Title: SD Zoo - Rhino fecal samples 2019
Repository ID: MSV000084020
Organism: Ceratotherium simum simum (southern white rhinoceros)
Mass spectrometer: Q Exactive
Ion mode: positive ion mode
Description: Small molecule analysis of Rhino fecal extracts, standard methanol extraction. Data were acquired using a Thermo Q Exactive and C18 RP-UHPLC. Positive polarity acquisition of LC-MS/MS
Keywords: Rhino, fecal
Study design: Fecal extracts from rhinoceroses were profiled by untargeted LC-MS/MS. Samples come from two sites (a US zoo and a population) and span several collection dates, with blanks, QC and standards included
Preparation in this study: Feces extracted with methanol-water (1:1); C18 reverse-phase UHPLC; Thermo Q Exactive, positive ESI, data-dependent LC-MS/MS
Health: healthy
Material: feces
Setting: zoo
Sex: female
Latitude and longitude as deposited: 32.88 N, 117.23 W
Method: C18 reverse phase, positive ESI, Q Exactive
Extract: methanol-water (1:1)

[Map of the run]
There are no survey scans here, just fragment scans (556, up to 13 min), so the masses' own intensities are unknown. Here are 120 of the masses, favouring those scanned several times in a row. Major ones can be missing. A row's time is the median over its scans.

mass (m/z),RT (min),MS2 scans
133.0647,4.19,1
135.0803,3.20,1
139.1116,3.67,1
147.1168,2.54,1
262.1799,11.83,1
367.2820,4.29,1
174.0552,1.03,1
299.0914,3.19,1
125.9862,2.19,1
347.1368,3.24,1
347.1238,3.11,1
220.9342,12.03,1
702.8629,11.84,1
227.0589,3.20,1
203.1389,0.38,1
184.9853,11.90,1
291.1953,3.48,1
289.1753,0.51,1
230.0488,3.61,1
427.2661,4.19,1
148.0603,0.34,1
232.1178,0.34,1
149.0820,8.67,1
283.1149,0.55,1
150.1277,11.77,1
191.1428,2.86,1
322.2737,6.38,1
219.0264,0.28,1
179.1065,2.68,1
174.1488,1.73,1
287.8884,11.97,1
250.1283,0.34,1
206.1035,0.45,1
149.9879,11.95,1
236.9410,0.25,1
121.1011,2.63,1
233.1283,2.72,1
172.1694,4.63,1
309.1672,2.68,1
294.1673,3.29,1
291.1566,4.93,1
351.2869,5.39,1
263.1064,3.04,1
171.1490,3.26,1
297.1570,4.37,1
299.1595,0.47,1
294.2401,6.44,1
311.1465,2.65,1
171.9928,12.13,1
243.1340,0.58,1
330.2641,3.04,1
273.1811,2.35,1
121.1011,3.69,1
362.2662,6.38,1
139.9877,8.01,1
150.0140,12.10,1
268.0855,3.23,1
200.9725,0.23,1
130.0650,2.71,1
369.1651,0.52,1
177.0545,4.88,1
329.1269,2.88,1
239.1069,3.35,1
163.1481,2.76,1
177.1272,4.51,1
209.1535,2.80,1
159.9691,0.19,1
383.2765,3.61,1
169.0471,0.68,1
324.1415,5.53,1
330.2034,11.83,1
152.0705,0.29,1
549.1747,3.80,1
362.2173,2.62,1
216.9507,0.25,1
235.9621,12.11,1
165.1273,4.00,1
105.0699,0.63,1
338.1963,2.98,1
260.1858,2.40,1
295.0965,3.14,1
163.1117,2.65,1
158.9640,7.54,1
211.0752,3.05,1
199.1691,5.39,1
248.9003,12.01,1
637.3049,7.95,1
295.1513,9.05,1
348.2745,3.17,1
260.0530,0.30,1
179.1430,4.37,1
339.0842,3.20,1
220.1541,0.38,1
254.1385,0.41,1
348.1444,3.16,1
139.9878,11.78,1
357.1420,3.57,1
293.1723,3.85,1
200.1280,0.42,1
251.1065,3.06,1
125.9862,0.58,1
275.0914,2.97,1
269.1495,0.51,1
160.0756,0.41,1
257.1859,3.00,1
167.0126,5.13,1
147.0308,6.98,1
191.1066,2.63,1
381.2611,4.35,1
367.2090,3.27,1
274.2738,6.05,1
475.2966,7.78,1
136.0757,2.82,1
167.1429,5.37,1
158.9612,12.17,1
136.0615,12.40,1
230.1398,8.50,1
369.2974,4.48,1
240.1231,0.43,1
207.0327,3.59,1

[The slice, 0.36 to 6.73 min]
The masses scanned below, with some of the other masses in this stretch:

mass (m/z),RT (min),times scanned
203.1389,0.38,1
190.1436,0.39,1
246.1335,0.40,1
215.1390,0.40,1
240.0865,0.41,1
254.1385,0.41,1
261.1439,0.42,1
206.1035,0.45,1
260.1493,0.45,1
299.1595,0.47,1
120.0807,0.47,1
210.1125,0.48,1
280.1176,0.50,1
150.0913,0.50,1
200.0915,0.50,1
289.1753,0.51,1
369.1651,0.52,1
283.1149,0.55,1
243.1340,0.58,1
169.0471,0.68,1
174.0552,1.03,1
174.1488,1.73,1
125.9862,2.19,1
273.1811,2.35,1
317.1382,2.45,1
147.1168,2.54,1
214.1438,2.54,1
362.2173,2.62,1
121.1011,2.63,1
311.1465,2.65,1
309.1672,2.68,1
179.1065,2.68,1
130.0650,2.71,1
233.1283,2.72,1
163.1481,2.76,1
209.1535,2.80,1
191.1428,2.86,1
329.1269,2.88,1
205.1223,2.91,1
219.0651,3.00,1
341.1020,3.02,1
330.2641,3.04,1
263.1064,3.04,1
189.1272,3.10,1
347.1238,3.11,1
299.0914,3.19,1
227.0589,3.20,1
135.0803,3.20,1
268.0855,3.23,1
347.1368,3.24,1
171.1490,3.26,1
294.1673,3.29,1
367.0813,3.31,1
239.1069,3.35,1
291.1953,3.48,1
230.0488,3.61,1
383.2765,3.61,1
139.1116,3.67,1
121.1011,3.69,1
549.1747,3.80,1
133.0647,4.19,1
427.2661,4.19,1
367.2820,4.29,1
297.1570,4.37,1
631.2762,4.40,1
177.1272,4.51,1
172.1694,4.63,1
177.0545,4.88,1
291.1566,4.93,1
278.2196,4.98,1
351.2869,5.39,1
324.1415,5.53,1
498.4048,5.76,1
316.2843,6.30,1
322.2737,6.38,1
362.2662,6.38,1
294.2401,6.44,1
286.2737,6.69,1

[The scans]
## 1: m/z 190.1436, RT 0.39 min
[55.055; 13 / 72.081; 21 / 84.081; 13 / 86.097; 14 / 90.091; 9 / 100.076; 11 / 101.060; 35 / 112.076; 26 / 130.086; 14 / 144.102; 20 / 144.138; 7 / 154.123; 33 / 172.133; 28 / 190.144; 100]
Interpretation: Likely formula C9H19NO3 ([M+H]+, ion C9H20NO3+).
Peak formulas, by exact mass:
- 190.144 = C9H20NO3+ precursor
- 172.133 = C9H18NO2+ (loss of H2O)
- 154.123 = C9H16NO+ (loss of 2 H2O)
- 144.138 = C8H18NO+ (loss of CH2O2)
- 144.102 = C7H14NO2+ (loss of C2H6O)
- 130.086 = C6H12NO2+ (loss of C3H8O)
- 112.076 = C6H10NO+
- 101.060 = C5H9O2+ (loss of C4H11NO)
- 100.076 = C5H10NO+ (loss of C4H10O2)
- 90.091 = C4H12NO+
- 86.097 = C5H12N+
- 84.081 = C5H10N+
- 72.081 = C4H10N+
- 55.055 = C4H7+
Ranked candidates for C9H19NO3 [M+H]+:
- CC(O)C(C)NCCCCC(=O)O (in silico): 0.08
- 5-(4-hydroxybutylamino)pentanoic acid, O=C(O)CCCCNCCCCO: 0.07
- not listed: 0.85

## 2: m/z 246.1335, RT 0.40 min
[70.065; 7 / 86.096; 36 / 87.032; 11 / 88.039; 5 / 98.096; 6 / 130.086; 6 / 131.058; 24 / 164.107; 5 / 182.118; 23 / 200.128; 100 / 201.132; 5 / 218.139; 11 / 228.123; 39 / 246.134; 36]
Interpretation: Composition C11H20NO5+; not identified further.
Peak formulas, by exact mass:
- 246.134 = C11H20NO5+ precursor
- 228.123 = C11H18NO4+ (loss of H2O)
- 218.139 = C10H20NO4+ (loss of CO)
- 200.128 = C10H18NO3+ (loss of CH2O2)
- 182.118 = C10H16NO2+ (loss of CH2O2 + H2O)
- 164.107 = C10H14NO+
- 130.086 = C6H12NO2+
- 98.096 = C6H12N+
- 88.039 = C3H6NO2+
- 86.096 = C5H12N+
- 70.065 = C4H8N+

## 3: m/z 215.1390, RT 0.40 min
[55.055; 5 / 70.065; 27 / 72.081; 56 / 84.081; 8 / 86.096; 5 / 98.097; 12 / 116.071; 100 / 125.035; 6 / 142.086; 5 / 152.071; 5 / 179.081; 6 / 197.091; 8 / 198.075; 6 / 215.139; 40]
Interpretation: Level 3: C10H18N2O3 | [M+H]+ | Valylproline or isomer | CC(C)C(N)C(=O)N1CCCC1C(=O)O.
Peak formulas, by exact mass:
- 215.139 = C10H19N2O3+ precursor
- 116.071 = C5H10NO2+ (loss of C5H9NO)
- 86.096 = C5H12N+
- 84.081 = C5H10N+
- 72.081 = C4H10N+
- 70.065 = C4H8N+
- 55.055 = C4H7+

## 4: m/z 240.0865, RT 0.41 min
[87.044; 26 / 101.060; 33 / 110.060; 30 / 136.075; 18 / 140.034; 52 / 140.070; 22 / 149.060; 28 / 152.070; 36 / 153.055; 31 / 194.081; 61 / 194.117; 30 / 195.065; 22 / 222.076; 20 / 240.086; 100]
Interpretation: Likely formula C11H13NO5 ([M+H]+, ion C11H14NO5+).
Peak formulas, by exact mass:
- 240.086 = C11H14NO5+ precursor
- 222.076 = C11H12NO4+ (loss of H2O)
- 195.065 = C10H11O4+ (loss of CH3NO)
- 194.081 = C10H12NO3+ (loss of CH2O2)
- 153.055 = C8H9O3+ (loss of C3H5NO2)
- 152.070 = C8H10NO2+ (loss of C3H4O3)
- 149.060 = C9H9O2+ (loss of C2H5NO3)
- 140.070 = C7H10NO2+
- 140.034 = C6H6NO3+
- 136.075 = C8H10NO+
- 110.060 = C6H8NO+
- 101.060 = C5H9O2+
- 87.044 = C4H7O2+

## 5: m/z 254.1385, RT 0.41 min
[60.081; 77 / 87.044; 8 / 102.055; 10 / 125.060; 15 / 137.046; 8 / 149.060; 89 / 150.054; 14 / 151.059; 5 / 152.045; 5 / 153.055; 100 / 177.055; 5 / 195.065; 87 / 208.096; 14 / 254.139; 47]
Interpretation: Composition C13H20NO4+; not identified further.
Peak formulas, by exact mass:
- 254.139 = C13H20NO4+ precursor
- 208.096 = C11H14NO3+ (loss of C2H6O)
- 195.065 = C10H11O4+ (loss of C3H9N)
- 177.055 = C10H9O3+
- 153.055 = C8H9O3+
- 150.054 = C8H8NO2+
- 149.060 = C9H9O2+
- 125.060 = C7H9O2+
- 102.055 = C4H8NO2+
- 87.044 = C4H7O2+
- 60.081 = C3H10N+

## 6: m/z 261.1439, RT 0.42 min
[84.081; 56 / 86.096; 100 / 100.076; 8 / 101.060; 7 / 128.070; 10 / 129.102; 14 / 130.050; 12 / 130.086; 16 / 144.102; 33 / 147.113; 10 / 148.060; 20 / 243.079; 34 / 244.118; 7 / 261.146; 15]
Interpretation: Likely formula C11H20N2O5 ([M+H]+, ion C11H21N2O5+).
Peak formulas, by exact mass:
- 261.146 = C11H21N2O5+ precursor
- 244.118 = C11H18NO5+ (loss of NH3)
- 148.060 = C5H10NO4+
- 147.113 = C6H15N2O2+
- 144.102 = C7H14NO2+
- 130.086 = C6H12NO2+
- 130.050 = C5H8NO3+
- 129.102 = C6H13N2O+
- 128.070 = C6H10NO2+
- 101.060 = C5H9O2+
- 100.076 = C5H10NO+
- 86.096 = C5H12N+
- 84.081 = C5H10N+
Ranked candidates for C11H20N2O5 [M+H]+:
- Leu-Glu, CC(C)CC(N)C(=O)NC(CCC(=O)O)C(=O)O: 0.11
- Isoleucylglutamate, CCC(C)C(N)C(=O)NC(CCC(=O)O)C(=O)O: 0.05
- not listed: 0.84

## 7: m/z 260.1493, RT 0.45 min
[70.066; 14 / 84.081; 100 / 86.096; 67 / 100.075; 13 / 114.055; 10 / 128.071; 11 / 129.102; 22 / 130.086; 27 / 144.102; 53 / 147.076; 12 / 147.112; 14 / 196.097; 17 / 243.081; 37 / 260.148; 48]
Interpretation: Likely formula C12H21NO5 ([M+H]+, ion C12H22NO5+).
Peak formulas, by exact mass:
- 260.148 = C12H22NO5+ precursor
- 196.097 = C10H14NO3+
- 144.102 = C7H14NO2+
- 130.086 = C6H12NO2+
- 128.071 = C6H10NO2+
- 114.055 = C5H8NO2+
- 100.075 = C5H10NO+
- 86.096 = C5H12N+
- 84.081 = C5H10N+
- 70.066 = C4H8N+

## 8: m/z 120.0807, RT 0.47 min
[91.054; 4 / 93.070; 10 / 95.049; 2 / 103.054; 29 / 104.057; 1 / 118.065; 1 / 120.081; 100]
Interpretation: Composition C8H10N+; not identified further.
Peak formulas, by exact mass:
- 120.081 = C8H10N+ precursor
- 103.054 = C8H7+ (loss of NH3)
- 93.070 = C7H9+ (loss of HCN)
- 91.054 = C7H7+ (loss of CH3N)

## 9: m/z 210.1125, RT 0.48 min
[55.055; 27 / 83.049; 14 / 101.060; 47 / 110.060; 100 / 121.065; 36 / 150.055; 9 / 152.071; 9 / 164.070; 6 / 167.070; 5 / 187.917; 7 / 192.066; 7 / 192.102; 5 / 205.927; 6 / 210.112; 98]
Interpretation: Composition C11H16NO3+; not identified further.
Peak formulas, by exact mass:
- 210.112 = C11H16NO3+ precursor
- 192.102 = C11H14NO2+ (loss of H2O)
- 167.070 = C9H11O3+ (loss of C2H5N)
- 164.070 = C9H10NO2+ (loss of C2H6O)
- 152.071 = C8H10NO2+ (loss of C3H6O)
- 150.055 = C8H8NO2+ (loss of C3H8O)
- 121.065 = C8H9O+ (loss of C3H7NO2)
- 110.060 = C6H8NO+
- 101.060 = C5H9O2+
- 83.049 = C5H7O+
- 55.055 = C4H7+
Ranked candidates for C11H15NO3 [M+H]+:
- 5-(4-methyl-2-oxo-1-pyridinyl)pentanoic acid, Cc1ccn(CCCCC(=O)O)c(=O)c1: 0.06
- 5-(3-methyl-2-oxo-1-pyridinyl)pentanoic acid, Cc1cccn(CCCCC(=O)O)c1=O: 0.04
- not listed: 0.90

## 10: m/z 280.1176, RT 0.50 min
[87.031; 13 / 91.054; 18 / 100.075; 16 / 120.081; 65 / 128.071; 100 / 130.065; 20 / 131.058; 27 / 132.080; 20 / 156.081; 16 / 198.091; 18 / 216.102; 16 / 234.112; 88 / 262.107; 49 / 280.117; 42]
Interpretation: Composition C14H18NO5+; not identified further.
Peak formulas, by exact mass:
- 280.117 = C14H18NO5+ precursor
- 262.107 = C14H16NO4+ (loss of H2O)
- 234.112 = C13H16NO3+ (loss of CH2O2)
- 216.102 = C13H14NO2+ (loss of CH2O2 + H2O)
- 198.091 = C13H12NO+
- 156.081 = C11H10N+
- 132.080 = C9H10N+
- 130.065 = C9H8N+
- 128.071 = C6H10NO2+
- 120.081 = C8H10N+
- 100.075 = C5H10NO+
- 91.054 = C7H7+

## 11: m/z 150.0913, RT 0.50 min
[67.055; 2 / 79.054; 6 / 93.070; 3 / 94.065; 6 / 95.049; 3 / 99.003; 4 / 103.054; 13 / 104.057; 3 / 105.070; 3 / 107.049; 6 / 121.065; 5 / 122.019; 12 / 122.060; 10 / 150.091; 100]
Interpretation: Composition C9H12NO+; not identified further.
Peak formulas, by exact mass:
- 150.091 = C9H12NO+ precursor
- 122.060 = C7H8NO+ (loss of C2H4)
- 121.065 = C8H9O+ (loss of CH3N)
- 107.049 = C7H7O+ (loss of C2H5N)
- 105.070 = C8H9+ (loss of CH3NO)
- 103.054 = C8H7+ (loss of CH5NO)
- 95.049 = C6H7O+ (loss of C3H5N)
- 94.065 = C6H8N+ (loss of C3H4O)
- 93.070 = C7H9+ (loss of C2H3NO)
- 79.054 = C6H7+ (loss of C3H5NO)
- 67.055 = C5H7+ (loss of C4H5NO)

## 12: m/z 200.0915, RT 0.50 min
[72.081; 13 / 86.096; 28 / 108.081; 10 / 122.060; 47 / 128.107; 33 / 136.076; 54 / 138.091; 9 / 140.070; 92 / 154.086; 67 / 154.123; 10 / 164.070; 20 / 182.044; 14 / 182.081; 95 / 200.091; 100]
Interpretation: Composition C9H14NO4+; not identified further.
Peak formulas, by exact mass:
- 200.091 = C9H14NO4+ precursor
- 182.081 = C9H12NO3+ (loss of H2O)
- 164.070 = C9H10NO2+ (loss of 2 H2O)
- 154.086 = C8H12NO2+ (loss of CH2O2)
- 140.070 = C7H10NO2+ (loss of C2H4O2)
- 138.091 = C8H12NO+ (loss of CH2O3)
- 136.076 = C8H10NO+ (loss of CH2O2 + H2O)
- 128.107 = C7H14NO+ (loss of C2O3)
- 122.060 = C7H8NO+ (loss of C2H6O3)
- 108.081 = C7H10N+ (loss of C2H4O4)
- 86.096 = C5H12N+
- 72.081 = C4H10N+

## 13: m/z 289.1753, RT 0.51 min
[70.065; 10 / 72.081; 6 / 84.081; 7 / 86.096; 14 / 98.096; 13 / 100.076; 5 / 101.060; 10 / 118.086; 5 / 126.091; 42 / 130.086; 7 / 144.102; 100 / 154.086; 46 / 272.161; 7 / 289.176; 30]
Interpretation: Likely formula C13H24N2O5 ([M+H]+, ion C13H25N2O5+).
Peak formulas, by exact mass:
- 289.176 = C13H25N2O5+ precursor
- 154.086 = C8H12NO2+
- 144.102 = C7H14NO2+
- 130.086 = C6H12NO2+
- 126.091 = C7H12NO+
- 118.086 = C5H12NO2+
- 101.060 = C5H9O2+
- 100.076 = C5H10NO+
- 98.096 = C6H12N+
- 86.096 = C5H12N+
- 84.081 = C5H10N+
- 72.081 = C4H10N+
- 70.065 = C4H8N+

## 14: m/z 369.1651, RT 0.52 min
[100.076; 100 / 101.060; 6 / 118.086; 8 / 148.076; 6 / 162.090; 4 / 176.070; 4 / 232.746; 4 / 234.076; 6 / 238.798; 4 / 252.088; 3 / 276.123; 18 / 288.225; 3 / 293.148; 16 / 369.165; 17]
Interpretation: Fragments with one fitting formula: 118.086 C5H12NO2+, 101.060 C5H9O2+, 100.076 C5H10NO+. Ranked ion formulas (unconfirmed): C17H25N2O7+ 0.34. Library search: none.

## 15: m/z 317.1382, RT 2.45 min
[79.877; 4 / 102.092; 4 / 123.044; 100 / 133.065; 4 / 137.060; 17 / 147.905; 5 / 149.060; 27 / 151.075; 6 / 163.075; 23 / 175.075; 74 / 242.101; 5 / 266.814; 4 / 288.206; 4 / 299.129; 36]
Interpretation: Composition C18H21O5+; not identified further.
Peak formulas, by exact mass:
- 175.075 = C11H11O2+
- 163.075 = C10H11O2+
- 151.075 = C9H11O2+
- 149.060 = C9H9O2+
- 137.060 = C8H9O2+
- 123.044 = C7H7O2+

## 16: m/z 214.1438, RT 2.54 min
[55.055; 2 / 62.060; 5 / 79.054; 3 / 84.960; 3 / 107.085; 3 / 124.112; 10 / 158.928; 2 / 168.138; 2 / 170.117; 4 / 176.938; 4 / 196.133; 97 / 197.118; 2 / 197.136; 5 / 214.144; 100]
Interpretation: Composition C11H20NO3+; not identified further.
Peak formulas, by exact mass:
- 214.144 = C11H20NO3+ precursor
- 196.133 = C11H18NO2+ (loss of H2O)
- 124.112 = C8H14N+ (loss of C3H6O3)
- 62.060 = C2H8NO+

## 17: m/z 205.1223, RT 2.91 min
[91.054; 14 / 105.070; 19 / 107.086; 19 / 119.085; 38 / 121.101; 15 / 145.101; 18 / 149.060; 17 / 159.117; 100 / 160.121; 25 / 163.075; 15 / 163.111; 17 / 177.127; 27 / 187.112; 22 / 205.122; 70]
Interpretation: Composition C13H17O2+; not identified further.
Peak formulas, by exact mass:
- 205.122 = C13H17O2+ precursor
- 187.112 = C13H15O+ (loss of H2O)
- 177.127 = C12H17O+ (loss of CO)
- 163.111 = C11H15O+ (loss of C2H2O)
- 163.075 = C10H11O2+ (loss of C3H6)
- 159.117 = C12H15+ (loss of CH2O2)
- 149.060 = C9H9O2+ (loss of C4H8)
- 145.101 = C11H13+ (loss of C2H4O2)
- 121.101 = C9H13+ (loss of C4H4O2)
- 119.085 = C9H11+ (loss of C4H6O2)
- 107.086 = C8H11+ (loss of C5H6O2)
- 105.070 = C8H9+
- 91.054 = C7H7+

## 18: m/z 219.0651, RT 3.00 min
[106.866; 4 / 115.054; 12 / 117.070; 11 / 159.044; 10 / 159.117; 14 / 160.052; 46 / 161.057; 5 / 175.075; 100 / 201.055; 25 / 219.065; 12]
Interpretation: Likely formula C12H10O4 ([M+H]+, ion C12H11O4+). Class: Naphthalenes.
Peak formulas, by exact mass:
- 219.065 = C12H11O4+ precursor
- 201.055 = C12H9O3+ (loss of H2O)
- 175.075 = C11H11O2+ (loss of CO2)
- 160.052 = C10H8O2+•
- 159.044 = C10H7O2+ (loss of C2H4O2)
- 117.070 = C9H9+
- 115.054 = C9H7+
Ranked candidates for C12H10O4 [M+H]+:
- COc1cc(C(=O)O)cc2cccc(O)c12: 0.09
- 6-hydroxy-4-methoxynaphthalene-2-carboxylic acid, COc1cc(C(=O)O)cc2ccc(O)cc12: 0.03
- not listed: 0.88

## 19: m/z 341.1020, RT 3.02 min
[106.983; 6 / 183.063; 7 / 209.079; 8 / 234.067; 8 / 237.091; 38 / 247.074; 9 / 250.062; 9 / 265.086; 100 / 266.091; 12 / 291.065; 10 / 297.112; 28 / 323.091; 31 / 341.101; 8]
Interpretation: Likely formula C19H16O6 ([M+H]+, ion C19H17O6+).
Peak formulas, by exact mass:
- 341.101 = C19H17O6+ precursor
- 323.091 = C19H15O5+ (loss of H2O)
- 297.112 = C18H17O4+ (loss of CO2)
- 291.065 = C18H11O4+
- 265.086 = C17H13O3+ (loss of C2H4O3)
- 237.091 = C16H13O2+

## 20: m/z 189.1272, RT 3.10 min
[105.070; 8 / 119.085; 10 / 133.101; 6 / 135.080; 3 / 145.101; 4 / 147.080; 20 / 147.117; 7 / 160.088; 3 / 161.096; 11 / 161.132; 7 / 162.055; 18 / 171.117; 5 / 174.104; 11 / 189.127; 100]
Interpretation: Composition C13H17O+; not identified further.
Peak formulas, by exact mass:
- 189.127 = C13H17O+ precursor
- 174.104 = C12H14O+•
- 171.117 = C13H15+ (loss of H2O)
- 161.132 = C12H17+ (loss of CO)
- 161.096 = C11H13O+ (loss of C2H4)
- 160.088 = C11H12O+•
- 147.117 = C11H15+ (loss of C2H2O)
- 147.080 = C10H11O+ (loss of C3H6)
- 145.101 = C11H13+ (loss of C2H4O)
- 135.080 = C9H11O+ (loss of C4H6)
- 133.101 = C10H13+ (loss of C3H4O)
- 119.085 = C9H11+ (loss of C4H6O)
- 105.070 = C8H9+ (loss of C5H8O)

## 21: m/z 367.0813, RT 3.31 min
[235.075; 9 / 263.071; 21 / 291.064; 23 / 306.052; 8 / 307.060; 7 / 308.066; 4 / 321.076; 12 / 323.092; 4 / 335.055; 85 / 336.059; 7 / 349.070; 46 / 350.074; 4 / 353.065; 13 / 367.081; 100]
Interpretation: Likely formula C20H14O7 ([M+H]+, ion C20H15O7+).
Peak formulas, by exact mass:
- 367.081 = C20H15O7+ precursor
- 353.065 = C19H13O7+ (loss of CH2)
- 349.070 = C20H13O6+ (loss of H2O)
- 335.055 = C19H11O6+ (loss of CH4O)
- 323.092 = C19H15O5+ (loss of CO2)
- 321.076 = C19H13O5+ (loss of CH2O2)
- 307.060 = C18H11O5+ (loss of C2H4O2)
- 291.064 = C18H11O4+ (loss of C2H4O3)
- 263.071 = C17H11O3+
- 235.075 = C16H11O2+

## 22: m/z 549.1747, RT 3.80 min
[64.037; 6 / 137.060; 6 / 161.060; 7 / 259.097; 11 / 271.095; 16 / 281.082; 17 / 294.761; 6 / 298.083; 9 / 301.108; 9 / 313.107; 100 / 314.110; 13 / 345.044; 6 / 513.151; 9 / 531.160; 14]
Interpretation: Level 4: C22H23F3N10O2S | [M+H]+.

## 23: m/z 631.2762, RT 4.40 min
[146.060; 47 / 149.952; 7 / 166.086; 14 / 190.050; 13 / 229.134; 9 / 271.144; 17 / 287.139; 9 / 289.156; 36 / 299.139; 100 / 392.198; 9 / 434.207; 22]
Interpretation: Likely formula C34H38N4O8 ([M+H]+, ion C34H39N4O8+).
Peak formulas, by exact mass:
- 434.207 = C25H28N3O4+
- 299.139 = C17H19N2O3+
- 287.139 = C16H19N2O3+
- 271.144 = C16H19N2O2+
- 229.134 = C14H17N2O+
- 190.050 = C10H8NO3+
- 166.086 = C9H12NO2+
- 146.060 = C9H8NO+
Ranked candidates for C34H38N4O8 [M+H]+:
- Brassica napus non-fluorescent chlorophyll catabolite 3, C=CC1=C(C)C(Cc2[nH]c(C3c4[nH]c(Cc5[nH]c(C=O)c(C)c5CCO)c(C)c4C(=O)C3C(=O)O)c(CCC(=O)O)c2C)NC1=O: 0.44
- not listed: 0.56

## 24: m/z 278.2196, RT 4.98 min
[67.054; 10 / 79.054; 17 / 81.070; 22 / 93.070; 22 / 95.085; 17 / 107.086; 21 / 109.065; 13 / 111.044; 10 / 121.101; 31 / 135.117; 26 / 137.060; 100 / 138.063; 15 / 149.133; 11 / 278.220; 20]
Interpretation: Composition C18H29O2+; not identified further. The selected precursor is its M+1 isotope peak.

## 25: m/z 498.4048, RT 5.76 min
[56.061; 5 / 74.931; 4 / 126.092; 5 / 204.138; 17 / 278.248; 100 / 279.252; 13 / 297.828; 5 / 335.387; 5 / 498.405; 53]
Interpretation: Fragments with one fitting formula: 126.092 C7H12NO+. Ranked ion formulas (unconfirmed): C31H52N3O2+ 0.47. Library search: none.

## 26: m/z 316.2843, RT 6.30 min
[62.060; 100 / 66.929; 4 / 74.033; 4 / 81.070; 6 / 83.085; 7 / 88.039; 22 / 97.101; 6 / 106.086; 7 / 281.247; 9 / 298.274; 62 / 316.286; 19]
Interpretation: Likely formula C18H37NO3 ([M+H]+, ion C18H38NO3+).
Peak formulas, by exact mass:
- 316.286 = C18H38NO3+ precursor
- 298.274 = C18H36NO2+ (loss of H2O)
- 281.247 = C18H33O2+ (loss of H2O + NH3)
- 106.086 = C4H12NO2+
- 97.101 = C7H13+
- 88.039 = C3H6NO2+
- 83.085 = C6H11+
- 81.070 = C6H9+
- 62.060 = C2H8NO+
Ranked candidates for C18H37NO3 [M+H]+:
- CCCCCCCCCCCCCC(O)CC(=O)NCCO (in silico): 0.12
- O=C(CCCCCCCCCCCCCCCO)NCCO (in silico): 0.06
- not listed: 0.82

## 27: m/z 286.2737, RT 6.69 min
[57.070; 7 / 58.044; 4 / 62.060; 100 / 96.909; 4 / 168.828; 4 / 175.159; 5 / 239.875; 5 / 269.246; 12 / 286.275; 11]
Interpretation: [M+H]+ of NAE 15:0, C17H35NO2 (rule-based lipid annotation).
Peak formulas, by exact mass:
- 286.275 = C17H36NO2+ precursor
- 62.060 = C2H8NO+
- 57.070 = C4H9+

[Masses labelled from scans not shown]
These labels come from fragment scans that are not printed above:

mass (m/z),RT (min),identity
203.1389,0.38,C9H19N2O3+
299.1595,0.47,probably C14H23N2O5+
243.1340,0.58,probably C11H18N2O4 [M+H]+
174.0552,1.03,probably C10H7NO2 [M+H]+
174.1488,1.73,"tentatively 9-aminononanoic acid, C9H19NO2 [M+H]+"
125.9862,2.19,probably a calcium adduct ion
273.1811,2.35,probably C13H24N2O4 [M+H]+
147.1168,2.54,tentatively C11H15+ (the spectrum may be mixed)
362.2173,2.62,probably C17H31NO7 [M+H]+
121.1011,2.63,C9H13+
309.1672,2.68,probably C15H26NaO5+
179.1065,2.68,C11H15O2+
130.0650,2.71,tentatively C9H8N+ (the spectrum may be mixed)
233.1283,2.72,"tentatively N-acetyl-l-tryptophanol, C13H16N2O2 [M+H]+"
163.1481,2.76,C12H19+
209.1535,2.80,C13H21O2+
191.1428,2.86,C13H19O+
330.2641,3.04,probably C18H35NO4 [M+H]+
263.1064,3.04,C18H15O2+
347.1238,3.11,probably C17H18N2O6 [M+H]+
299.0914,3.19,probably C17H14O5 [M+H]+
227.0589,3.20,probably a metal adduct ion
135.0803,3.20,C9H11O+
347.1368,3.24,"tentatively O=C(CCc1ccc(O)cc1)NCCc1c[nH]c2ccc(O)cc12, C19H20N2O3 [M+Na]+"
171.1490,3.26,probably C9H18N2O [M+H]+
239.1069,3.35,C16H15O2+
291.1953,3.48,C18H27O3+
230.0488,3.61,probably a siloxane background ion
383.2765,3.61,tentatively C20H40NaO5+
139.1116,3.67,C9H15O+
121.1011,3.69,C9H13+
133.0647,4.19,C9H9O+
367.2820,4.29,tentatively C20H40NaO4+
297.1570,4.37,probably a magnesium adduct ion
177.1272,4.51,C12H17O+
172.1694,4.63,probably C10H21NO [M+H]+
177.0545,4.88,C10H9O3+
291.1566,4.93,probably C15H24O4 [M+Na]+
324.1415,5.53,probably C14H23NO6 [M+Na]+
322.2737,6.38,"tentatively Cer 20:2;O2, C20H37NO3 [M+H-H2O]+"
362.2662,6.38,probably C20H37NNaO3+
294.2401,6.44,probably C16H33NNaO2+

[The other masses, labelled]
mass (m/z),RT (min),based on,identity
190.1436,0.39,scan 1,probably C9H19NO3 [M+H]+
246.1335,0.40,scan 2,C11H20NO5+
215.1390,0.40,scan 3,"tentatively Valylproline or an isomer, C10H18N2O3 [M+H]+"
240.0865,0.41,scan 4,probably C11H13NO5 [M+H]+
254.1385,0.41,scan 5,C13H20NO4+
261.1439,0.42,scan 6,probably C11H20N2O5 [M+H]+
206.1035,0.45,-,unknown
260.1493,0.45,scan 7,probably C12H21NO5 [M+H]+
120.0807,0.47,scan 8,C8H10N+
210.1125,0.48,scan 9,C11H16NO3+
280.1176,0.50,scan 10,C14H18NO5+
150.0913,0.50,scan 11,C9H12NO+
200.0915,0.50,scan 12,C9H14NO4+
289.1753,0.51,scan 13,probably C13H24N2O5 [M+H]+
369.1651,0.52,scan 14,unknown
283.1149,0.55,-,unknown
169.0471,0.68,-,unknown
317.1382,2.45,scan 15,C18H21O5+
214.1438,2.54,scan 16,C11H20NO3+
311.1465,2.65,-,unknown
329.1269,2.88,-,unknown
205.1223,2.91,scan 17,C13H17O2+
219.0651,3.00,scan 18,probably C12H10O4 [M+H]+
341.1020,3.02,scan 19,probably C19H16O6 [M+H]+
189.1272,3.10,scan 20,C13H17O+
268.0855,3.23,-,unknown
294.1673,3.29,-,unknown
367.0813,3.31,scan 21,probably C20H14O7 [M+H]+
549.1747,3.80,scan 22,probably C22H23F3N10O2S [M+H]+
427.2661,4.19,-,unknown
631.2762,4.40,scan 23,probably C34H38N4O8 [M+H]+
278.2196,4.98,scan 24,perhaps an isotope peak of C18H29O2+
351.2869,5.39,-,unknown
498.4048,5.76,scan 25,unknown
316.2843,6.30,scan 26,probably C18H37NO3 [M+H]+
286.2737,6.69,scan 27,"NAE 15:0, C17H35NO2 [M+H]+"